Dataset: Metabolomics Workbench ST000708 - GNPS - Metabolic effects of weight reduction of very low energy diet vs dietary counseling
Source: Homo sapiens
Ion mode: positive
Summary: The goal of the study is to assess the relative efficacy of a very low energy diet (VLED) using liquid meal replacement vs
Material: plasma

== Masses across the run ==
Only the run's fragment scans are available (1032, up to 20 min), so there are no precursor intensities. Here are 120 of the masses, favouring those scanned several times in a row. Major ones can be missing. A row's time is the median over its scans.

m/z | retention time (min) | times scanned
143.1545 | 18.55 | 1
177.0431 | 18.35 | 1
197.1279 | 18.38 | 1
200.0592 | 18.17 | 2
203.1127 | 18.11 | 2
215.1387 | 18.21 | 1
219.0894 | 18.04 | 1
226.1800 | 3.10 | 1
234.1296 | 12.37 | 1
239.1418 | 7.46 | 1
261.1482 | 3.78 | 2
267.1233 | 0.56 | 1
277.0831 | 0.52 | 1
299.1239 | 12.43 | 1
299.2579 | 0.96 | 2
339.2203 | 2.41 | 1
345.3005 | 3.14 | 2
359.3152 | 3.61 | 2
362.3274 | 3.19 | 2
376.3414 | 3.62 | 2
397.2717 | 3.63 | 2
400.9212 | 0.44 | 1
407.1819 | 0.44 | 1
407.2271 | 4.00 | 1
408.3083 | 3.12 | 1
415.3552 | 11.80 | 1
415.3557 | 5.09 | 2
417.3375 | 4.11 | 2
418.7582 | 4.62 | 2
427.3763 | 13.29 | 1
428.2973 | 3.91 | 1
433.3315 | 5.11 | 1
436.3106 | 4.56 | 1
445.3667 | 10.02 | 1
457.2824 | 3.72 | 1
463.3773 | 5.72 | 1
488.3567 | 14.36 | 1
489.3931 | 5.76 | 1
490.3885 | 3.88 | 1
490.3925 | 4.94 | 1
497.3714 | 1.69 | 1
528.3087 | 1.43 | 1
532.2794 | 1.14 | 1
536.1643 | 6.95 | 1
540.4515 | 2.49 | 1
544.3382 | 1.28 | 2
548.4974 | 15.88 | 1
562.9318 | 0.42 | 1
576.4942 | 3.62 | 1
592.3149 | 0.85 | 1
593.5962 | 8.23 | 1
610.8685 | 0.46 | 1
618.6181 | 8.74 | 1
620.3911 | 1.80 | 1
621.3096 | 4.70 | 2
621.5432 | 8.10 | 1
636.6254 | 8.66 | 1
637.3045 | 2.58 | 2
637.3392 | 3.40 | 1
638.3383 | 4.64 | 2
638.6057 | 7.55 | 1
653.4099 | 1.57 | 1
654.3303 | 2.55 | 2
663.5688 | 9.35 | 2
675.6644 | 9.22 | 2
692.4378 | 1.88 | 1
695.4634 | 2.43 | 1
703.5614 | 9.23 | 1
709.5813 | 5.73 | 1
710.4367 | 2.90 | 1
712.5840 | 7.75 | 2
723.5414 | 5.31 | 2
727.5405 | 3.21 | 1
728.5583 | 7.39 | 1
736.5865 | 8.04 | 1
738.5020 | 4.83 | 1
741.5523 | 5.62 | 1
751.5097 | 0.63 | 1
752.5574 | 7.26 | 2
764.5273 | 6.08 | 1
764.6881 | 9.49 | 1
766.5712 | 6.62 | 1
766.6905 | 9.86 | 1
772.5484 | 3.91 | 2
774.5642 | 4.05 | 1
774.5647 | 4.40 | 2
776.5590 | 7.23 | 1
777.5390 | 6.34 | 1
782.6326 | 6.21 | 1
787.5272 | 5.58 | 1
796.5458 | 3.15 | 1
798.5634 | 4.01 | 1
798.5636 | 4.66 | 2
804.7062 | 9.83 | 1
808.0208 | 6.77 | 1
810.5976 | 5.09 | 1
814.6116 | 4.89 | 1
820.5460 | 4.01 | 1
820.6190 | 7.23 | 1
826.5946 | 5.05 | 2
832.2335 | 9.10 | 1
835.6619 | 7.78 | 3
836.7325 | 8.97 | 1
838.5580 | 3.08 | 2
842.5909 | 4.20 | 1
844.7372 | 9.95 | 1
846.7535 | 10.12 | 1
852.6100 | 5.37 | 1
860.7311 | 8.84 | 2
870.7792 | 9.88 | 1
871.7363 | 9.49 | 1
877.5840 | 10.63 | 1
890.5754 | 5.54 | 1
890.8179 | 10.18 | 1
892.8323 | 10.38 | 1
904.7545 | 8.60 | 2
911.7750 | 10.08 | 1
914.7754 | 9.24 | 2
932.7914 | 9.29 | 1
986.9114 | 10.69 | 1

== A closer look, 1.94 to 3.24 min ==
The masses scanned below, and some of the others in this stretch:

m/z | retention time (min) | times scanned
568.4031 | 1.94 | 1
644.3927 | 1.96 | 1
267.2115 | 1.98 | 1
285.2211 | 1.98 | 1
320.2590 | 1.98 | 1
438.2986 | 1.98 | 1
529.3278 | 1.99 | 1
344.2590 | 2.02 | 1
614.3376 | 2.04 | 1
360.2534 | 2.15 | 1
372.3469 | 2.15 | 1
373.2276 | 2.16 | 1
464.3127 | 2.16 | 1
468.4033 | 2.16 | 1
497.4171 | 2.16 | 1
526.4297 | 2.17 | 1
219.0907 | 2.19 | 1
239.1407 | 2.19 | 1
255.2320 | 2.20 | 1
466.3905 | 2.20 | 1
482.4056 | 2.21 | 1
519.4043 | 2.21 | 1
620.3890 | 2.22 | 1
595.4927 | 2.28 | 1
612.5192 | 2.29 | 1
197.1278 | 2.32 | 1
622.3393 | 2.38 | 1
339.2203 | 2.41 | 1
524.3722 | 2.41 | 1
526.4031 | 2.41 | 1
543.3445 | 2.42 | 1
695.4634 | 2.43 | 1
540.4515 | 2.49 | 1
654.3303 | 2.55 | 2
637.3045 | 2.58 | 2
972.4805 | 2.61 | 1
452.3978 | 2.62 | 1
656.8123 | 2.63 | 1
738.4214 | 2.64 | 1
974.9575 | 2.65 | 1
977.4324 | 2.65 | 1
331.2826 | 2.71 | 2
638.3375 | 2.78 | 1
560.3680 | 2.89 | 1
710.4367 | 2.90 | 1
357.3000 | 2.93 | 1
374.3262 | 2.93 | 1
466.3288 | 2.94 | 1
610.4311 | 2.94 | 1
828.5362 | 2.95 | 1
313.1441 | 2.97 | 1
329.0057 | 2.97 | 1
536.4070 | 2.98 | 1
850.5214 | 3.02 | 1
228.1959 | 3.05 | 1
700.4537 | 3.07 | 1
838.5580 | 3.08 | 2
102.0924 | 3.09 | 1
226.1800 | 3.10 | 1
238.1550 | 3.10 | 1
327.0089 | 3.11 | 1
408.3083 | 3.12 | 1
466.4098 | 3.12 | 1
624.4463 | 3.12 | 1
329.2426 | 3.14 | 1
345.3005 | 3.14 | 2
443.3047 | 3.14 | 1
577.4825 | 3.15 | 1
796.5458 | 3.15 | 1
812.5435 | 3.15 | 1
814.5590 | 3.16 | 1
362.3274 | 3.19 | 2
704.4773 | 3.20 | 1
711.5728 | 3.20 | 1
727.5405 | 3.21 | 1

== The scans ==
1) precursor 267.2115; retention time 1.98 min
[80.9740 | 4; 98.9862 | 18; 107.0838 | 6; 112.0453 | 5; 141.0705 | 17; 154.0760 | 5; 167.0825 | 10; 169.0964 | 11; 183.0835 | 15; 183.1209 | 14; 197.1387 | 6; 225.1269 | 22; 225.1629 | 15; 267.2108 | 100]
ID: Fragments with one fitting formula: 141.0705 C11H9+. No formula scored well. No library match.

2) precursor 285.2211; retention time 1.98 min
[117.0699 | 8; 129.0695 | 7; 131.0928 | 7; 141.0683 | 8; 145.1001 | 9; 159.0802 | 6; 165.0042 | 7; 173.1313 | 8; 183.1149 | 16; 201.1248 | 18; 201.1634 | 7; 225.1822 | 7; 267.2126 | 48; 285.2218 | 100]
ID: Fragments with one fitting formula: 129.0695 C10H9+, 117.0699 C9H9+. No formula scored well. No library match.

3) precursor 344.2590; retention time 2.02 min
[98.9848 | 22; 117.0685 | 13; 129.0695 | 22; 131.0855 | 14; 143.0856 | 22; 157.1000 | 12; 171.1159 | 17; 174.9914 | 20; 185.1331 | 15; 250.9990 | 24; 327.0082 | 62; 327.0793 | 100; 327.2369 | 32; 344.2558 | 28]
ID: Fragments with one fitting formula: 143.0856 C11H11+, 131.0855 C10H11+, 129.0695 C10H9+. No formula scored well. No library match.

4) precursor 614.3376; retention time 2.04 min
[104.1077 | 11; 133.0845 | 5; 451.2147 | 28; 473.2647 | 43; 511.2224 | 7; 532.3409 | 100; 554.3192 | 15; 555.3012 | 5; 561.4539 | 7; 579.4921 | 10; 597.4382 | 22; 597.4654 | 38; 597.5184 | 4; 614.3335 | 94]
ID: Losses from the precursor: C2H4O2 to 554.3192. Fragments with one fitting formula: 104.1077 C5H14NO+. No formula scored well. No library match.

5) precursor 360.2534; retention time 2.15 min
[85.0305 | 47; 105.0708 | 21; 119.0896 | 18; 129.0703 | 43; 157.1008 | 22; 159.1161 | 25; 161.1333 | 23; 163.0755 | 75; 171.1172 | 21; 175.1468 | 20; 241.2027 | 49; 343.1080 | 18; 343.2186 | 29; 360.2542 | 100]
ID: Best ion formula, uncertain: C22H34NO3+. (p = 0.84).
Annotated peaks: 360.2542 C22H34NO3+ precursor; 171.1172 C13H15+; 163.0755 C10H11O2+; 161.1333 C12H17+; 159.1161 C12H15+; 157.1008 C12H13+; 129.0703 C10H9+; 105.0708 C8H9+
Ranked candidates for C22H33NO3 [M+H]+: 9% ajaconine, C=C1C2CCC3(C4CC5C6(C)CCCC5(C(O4)N(CCO)C6)C3C2)C1O; 91% not listed

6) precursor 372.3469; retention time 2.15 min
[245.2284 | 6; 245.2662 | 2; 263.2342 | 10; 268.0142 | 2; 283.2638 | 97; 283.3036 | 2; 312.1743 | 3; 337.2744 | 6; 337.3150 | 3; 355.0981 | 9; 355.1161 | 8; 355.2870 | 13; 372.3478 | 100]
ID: Best ion formula, uncertain: C22H46NO3+. (p = 0.76).
Annotated peaks: 372.3478 C22H46NO3+ precursor; 283.2638 C18H35O2+
Ranked candidates: 22% 3-hydroxybutyl (Z)-octadec-9-enoate, CCCCCCCCC=CCCCCCCCC(=O)OCCC(C)O as [M+NH4]+; 9% 2-hexadecanoyloxyethyl-(2-hydroxyethyl)-dimethylazanium, CCCCCCCCCCCCCCCC(=O)OCC[N+](C)(C)CCO as [M]+; 6% 2-hydroxybutyl (Z)-octadec-9-enoate, CCCCCCCCC=CCCCCCCCC(=O)OCC(O)CC as [M+NH4]+; 63% not listed

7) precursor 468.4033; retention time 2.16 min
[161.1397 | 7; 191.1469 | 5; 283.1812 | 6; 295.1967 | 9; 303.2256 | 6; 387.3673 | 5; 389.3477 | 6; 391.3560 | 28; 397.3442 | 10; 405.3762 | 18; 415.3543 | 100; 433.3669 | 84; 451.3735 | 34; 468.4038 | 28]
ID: Losses from the precursor: H2O + NH3 to 433.3669. Fragments with one fitting formula: 161.1397 C6H17N4O+. No formula scored well. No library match.

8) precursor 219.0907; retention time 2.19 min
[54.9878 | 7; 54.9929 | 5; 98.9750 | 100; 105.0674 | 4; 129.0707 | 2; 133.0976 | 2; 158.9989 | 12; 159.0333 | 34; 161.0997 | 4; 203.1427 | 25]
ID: Likely metal adduct ion. (p = 0.71)

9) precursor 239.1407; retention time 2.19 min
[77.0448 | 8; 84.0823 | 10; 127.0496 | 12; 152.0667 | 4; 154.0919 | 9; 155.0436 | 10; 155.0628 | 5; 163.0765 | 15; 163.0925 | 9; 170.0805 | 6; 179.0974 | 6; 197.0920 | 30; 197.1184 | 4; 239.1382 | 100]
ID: No formula scored well. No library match.

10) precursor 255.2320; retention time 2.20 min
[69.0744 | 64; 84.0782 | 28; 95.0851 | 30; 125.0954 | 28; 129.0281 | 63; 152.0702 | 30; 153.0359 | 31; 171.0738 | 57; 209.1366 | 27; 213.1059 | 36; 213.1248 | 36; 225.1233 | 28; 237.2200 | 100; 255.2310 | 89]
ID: Ion formula C16H31O2+; adduct and structure open.

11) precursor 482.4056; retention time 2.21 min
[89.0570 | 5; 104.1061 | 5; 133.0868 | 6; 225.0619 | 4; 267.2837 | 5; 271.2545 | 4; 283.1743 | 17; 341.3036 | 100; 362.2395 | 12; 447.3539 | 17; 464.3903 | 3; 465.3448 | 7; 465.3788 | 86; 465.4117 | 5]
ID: Likely formula C25H52O7 ([M+NH4]+, ion C25H56NO7+).

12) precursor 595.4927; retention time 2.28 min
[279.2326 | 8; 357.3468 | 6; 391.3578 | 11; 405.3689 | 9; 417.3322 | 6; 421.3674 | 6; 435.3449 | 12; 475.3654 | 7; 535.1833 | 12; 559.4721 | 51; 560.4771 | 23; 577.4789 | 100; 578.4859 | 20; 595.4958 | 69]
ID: Likely formula C36H66O6 ([M+H]+, ion C36H67O6+). (p = 0.84).
Annotated peaks: 595.4958 C36H67O6+ precursor; 577.4789 C36H65O5+; 559.4721 C36H63O4+; 435.3449 C27H47O4+; 421.3674 C27H49O3+; 391.3578 C26H47O2+; 279.2326 C18H31O2+

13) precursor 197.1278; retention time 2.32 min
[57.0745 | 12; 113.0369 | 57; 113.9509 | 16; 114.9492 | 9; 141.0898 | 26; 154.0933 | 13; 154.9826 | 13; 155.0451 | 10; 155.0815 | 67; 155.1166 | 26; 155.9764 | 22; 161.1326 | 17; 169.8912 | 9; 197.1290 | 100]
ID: Best ion formula, uncertain: C10H17N2O2+. This spectrum alone may not be enough to confirm it.

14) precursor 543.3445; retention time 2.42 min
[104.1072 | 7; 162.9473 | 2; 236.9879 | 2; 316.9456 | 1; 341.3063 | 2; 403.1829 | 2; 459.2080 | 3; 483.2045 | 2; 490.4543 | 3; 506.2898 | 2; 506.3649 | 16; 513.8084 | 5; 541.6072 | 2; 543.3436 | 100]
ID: Fragments with one fitting formula: 104.1072 C5H14NO+. No formula scored well. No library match.

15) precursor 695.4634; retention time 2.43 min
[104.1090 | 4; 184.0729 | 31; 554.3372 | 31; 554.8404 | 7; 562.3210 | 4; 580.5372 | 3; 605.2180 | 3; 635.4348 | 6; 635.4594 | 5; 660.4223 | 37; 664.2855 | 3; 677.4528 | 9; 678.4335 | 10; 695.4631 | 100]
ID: Losses from the precursor: H2O to 677.4528. Formula candidates: C41H63N2O7+ 0.41. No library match.

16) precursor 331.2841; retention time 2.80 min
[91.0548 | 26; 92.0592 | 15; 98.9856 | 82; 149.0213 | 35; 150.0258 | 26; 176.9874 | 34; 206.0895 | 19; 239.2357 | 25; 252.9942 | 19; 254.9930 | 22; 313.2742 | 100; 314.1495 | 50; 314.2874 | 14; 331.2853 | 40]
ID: Tentatively the lipid MG 16:0 (C19H38O4, [M+H]+). Some main peaks are unassigned, so the spectrum may be mixed.

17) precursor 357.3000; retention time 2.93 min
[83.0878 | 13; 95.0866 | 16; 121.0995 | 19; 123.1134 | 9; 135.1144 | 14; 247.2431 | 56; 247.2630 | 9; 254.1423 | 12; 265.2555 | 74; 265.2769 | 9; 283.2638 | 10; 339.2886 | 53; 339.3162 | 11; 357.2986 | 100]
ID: Ion formula C21H41O4+; adduct and structure open. This ion alone may not settle the call.

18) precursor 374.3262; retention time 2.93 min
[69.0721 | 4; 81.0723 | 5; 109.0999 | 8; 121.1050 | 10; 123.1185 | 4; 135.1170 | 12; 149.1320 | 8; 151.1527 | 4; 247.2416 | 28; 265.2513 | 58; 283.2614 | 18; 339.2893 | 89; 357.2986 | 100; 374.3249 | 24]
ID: Lipid MG 18:1 (C21H40O4, [M+NH4]+); chains and positions are not fixed. (p = 0.90).
Annotated peaks: 374.3249 C21H44NO4+ precursor; 357.2986 C21H41O4+; 339.2893 C21H39O3+; 283.2614 C18H35O2+; 265.2513 C18H33O+; 247.2416 C18H31+; 149.1320 C11H17+; 135.1170 C10H15+

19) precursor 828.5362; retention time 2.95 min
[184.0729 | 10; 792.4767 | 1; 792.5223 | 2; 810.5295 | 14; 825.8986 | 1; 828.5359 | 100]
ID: Tentatively the lipid PC 36:5;O3 (C44H78NO11P, [M+H]+). This ion alone may not settle the call. (p = 0.60).
Annotated peaks: 828.5359 C44H79NO11P+ precursor; 810.5295 C44H77NO10P+; 184.0729 C5H15NO4P+

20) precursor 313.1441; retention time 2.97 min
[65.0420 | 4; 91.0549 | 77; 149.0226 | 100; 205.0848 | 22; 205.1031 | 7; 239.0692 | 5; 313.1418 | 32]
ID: [M+H]+ of C19H20O4; probably Benzyl butyl phthalate, CCCCOC(=O)c1ccccc1C(=O)OCc1ccccc1 or a near isomer. (p = 0.83). Likely class: Benzene and substituted derivatives.
Annotated peaks: 313.1418 C19H21O4+ precursor; 239.0692 C15H11O3+; 205.0848 C12H13O3+; 149.0226 C8H5O3+; 91.0549 C7H7+

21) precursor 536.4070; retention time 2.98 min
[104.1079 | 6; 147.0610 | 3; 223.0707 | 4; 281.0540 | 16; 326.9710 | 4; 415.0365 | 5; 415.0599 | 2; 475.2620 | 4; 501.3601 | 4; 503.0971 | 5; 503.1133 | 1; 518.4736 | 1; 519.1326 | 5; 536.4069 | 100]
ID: Best ion formula, uncertain: C28H59NO6P+.

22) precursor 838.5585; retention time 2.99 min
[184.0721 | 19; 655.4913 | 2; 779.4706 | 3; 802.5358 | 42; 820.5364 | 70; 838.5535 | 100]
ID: Best ion formula, uncertain: C46H81NO10P+.

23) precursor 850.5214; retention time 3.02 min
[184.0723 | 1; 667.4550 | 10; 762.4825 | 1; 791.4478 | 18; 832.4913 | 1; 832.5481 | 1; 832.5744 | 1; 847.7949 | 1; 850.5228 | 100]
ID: Appears at about the same time as scan 19, and together they fit one molecule, C44H78NO11P, as [M+H]+ there and [M+Na]+ here. That would make the ion C44H78NNaO11P+.
Annotated peaks: 850.5228 C44H78NNaO11P+ precursor; 791.4478 C41H69NaO11P+
Ranked candidates for C44H78NO11P [M+Na]+: 25% CCCCCC=CCC1C(=CC2OC2CCCC(=O)OC(COC(=O)CCCCCCCCCCCCCCC)COP(=O)([O-])OCC[N+](C)(C)C)C(=O)CC1O; 7% CCCCCC=CCC=CCCCCCCCC(=O)OCC(COP(=O)([O-])OCC[N+](C)(C)C)OC(=O)CC=CCC1C(O)CC(O)C1C=CC(O)CCCCC; 6% CCCCCC=CCC=CCCCCCCCC(=O)OC(COC(=O)CC=CCC1C(O)CC(O)C1C=CC(O)CCCCC)COP(=O)([O-])OCC[N+](C)(C)C; 62% not listed

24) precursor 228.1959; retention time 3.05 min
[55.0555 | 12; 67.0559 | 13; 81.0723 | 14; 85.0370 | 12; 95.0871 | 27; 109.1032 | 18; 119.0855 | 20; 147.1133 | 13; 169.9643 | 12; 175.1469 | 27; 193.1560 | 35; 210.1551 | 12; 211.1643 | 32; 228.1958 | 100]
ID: No formula scored well. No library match.

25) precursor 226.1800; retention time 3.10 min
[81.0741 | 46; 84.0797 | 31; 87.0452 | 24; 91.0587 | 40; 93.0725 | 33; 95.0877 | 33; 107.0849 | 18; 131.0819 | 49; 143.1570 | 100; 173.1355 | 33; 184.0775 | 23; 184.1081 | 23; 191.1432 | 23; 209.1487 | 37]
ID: Best ion formula, uncertain: C13H24NO2+.

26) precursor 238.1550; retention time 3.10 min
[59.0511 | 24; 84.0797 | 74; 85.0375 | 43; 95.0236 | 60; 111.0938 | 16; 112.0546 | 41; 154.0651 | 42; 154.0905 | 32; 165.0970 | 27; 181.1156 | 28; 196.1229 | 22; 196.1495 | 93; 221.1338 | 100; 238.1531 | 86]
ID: Fragments with one fitting formula: 95.0236 C4H3N2O+, 84.0797 C5H10N+. No formula scored well. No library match.

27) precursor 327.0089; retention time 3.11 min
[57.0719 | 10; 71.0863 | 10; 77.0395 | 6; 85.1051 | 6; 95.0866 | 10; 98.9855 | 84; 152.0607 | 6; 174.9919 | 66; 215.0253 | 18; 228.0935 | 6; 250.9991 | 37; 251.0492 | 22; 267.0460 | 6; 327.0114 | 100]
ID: Fragments with one fitting formula: 77.0395 C6H5+, 71.0863 C5H11+. No formula scored well. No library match.

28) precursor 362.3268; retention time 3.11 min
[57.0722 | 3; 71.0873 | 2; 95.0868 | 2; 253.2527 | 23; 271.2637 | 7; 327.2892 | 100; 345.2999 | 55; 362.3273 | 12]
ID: Likely the lipid MG 17:0 (C20H40O4, [M+NH4]+). (p = 0.83).
Annotated peaks: 362.3273 C20H44NO4+ precursor; 345.2999 C20H41O4+; 327.2892 C20H39O3+; 271.2637 C17H35O2+; 253.2527 C17H33O+

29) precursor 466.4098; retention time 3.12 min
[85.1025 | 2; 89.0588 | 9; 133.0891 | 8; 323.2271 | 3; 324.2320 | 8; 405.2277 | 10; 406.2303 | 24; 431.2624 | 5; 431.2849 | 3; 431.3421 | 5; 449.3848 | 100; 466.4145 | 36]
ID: Losses from the precursor: NH3 to 449.3848. Fragments with one fitting formula: 89.0588 C4H9O2+. No formula scored well. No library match.

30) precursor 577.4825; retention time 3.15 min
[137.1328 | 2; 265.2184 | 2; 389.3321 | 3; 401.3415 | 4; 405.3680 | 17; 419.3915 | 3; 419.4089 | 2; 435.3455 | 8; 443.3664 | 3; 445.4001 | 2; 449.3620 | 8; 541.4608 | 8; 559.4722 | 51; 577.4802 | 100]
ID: Best ion formula, uncertain: C36H65O5+. (p = 0.56).
Annotated peaks: 577.4802 C36H65O5+ precursor; 559.4722 C36H63O4+; 541.4608 C36H61O3+; 449.3620 C28H49O4+; 435.3455 C27H47O4+; 401.3415 C27H45O2+; 137.1328 C10H17+

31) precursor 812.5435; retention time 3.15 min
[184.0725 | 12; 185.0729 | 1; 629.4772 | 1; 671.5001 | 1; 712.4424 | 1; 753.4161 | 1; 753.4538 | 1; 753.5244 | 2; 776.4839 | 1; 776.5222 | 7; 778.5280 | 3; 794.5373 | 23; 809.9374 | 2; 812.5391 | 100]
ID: Losses from the precursor: H2O to 794.5373, 2 H2O to 776.5222. No formula scored well. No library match.

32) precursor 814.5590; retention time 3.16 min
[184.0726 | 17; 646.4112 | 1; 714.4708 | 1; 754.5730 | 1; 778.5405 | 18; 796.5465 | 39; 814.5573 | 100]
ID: Best ion formula, uncertain: C44H81NO10P+. (p = 0.83). Likely class: Glycerophospholipids.
Annotated peaks: 814.5573 C44H81NO10P+ precursor; 796.5465 C44H79NO9P+; 778.5405 C44H77NO8P+; 184.0726 C5H15NO4P+

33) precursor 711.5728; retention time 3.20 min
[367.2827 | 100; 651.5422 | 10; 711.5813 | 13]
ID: Appears at about the same time as scan 28, and the two masses fit one molecule, C20H40O4, as [M+NH4]+ there and [2M+Na]+ here. Tentatively the lipid MG 17:0 (C20H40O4, [2M+Na]+). This ion alone may not settle the call. (p = 0.57)

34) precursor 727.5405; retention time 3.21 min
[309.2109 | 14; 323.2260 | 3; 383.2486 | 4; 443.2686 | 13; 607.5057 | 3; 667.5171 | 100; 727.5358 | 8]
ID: Formula candidates: C38H81O8P2+ 0.09. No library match.

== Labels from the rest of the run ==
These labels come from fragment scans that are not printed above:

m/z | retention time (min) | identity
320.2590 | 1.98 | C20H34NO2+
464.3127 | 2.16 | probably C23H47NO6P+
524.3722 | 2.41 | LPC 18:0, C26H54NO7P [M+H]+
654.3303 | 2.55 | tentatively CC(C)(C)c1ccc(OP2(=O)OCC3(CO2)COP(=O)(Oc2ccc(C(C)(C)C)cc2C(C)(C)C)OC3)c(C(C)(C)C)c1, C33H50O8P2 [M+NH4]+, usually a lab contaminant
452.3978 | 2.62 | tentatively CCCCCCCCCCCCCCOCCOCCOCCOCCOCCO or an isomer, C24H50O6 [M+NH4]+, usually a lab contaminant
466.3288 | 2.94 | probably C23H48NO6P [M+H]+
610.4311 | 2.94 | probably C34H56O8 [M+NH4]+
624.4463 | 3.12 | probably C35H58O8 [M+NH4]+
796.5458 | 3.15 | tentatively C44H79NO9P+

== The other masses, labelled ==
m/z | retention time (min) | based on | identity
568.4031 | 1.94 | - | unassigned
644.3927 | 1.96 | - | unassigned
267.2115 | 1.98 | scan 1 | unassigned
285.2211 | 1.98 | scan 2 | unassigned
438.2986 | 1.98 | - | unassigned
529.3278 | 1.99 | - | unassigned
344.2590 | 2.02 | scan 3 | unassigned
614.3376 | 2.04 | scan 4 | unassigned
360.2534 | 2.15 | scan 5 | tentatively C22H34NO3+
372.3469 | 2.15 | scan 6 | tentatively C22H46NO3+
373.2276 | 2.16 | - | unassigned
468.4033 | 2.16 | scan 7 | unassigned
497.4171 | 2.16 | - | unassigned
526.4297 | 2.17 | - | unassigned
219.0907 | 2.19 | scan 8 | probably a metal adduct ion
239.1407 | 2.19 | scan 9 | unassigned
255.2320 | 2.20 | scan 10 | probably C16H31O2+
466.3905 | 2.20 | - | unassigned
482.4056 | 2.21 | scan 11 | probably C25H52O7 [M+NH4]+
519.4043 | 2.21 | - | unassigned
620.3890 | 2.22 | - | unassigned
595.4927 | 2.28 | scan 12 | probably C36H66O6 [M+H]+
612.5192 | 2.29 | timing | probably [M+NH4]+ of the molecule that gives 595.4927 (C36H66O6)
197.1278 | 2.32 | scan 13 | tentatively C10H17N2O2+
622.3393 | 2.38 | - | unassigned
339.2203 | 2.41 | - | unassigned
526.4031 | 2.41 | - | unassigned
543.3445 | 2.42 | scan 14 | unassigned
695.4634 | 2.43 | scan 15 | unassigned
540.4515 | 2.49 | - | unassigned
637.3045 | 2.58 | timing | probably [M+H]+ of the molecule that gives 654.3303 (C33H50O8P2), usually a lab contaminant
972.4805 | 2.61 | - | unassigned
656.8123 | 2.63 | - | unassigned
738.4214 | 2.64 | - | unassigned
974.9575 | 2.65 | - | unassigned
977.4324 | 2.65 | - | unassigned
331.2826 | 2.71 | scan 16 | tentatively MG 16:0, C19H38O4 [M+H]+ (the spectrum may be mixed)
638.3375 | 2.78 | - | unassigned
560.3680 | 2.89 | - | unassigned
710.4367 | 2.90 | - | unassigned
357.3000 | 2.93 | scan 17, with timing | probably [M+H]+ of the molecule that gives 374.3262 (MG 18:1)
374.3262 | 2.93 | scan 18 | MG 18:1, C21H40O4 [M+NH4]+
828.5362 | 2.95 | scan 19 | tentatively PC 36:5;O3, C44H78NO11P [M+H]+
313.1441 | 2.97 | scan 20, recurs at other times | likely Benzyl butyl phthalate or an isomer, C19H20O4 [M+H]+, usually a lab contaminant (perhaps background, or a peak's tail)
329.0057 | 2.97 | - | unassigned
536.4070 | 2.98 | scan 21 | tentatively C28H59NO6P+
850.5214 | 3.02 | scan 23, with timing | probably [M+Na]+ of the molecule that gives 828.5362 (tentatively PC 36:5;O3)
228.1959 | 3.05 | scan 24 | unassigned
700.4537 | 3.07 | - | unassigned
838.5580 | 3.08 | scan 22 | tentatively C46H81NO10P+
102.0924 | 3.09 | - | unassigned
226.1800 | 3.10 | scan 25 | tentatively C13H24NO2+
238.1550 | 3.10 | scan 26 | unassigned
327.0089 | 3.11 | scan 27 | unassigned
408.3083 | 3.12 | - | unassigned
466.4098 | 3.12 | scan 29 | unassigned
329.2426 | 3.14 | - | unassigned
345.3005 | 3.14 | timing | probably [M+H]+ of the molecule that gives 362.3274 (likely MG 17:0)
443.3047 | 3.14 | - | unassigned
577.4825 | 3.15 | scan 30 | tentatively C36H65O5+
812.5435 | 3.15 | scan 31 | unassigned
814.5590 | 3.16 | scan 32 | tentatively C44H81NO10P+
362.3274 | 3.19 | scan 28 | likely MG 17:0, C20H40O4 [M+NH4]+
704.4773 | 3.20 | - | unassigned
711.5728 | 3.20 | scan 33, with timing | probably [2M+Na]+ of the molecule that gives 362.3274 (likely MG 17:0)
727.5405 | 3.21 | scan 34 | unassigned

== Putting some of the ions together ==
- At 2.28 min, 2 masses probably come from one molecule, C36H66O6: 595.4927 [M+H]+ and 612.5192 [M+NH4]+.
- At 2.55 min, 2 masses probably come from one molecule, tentatively CC(C)(C)c1ccc(OP2(=O)OCC3(CO2)COP(=O)(Oc2ccc(C(C)(C)C)cc2C(C)(C)C)OC3)c(C(C)(C)C)c1 (C33H50O8P2), usually a lab contaminant: 654.3303 [M+NH4]+ and 637.3045 [M+H]+.
- At 2.93 min, 2 masses probably come from one molecule, MG 18:1 (C21H40O4): 374.3262 [M+NH4]+ and 357.3000 [M+H]+.
- At 2.95 min, 2 masses probably come from one molecule, tentatively PC 36:5;O3 (C44H78NO11P): 828.5362 [M+H]+ and 850.5214 [M+Na]+.
- At 3.19 min, 3 masses probably come from one molecule, likely MG 17:0 (C20H40O4): 362.3274 [M+NH4]+, 345.3005 [M+H]+ and 711.5728 [2M+Na]+.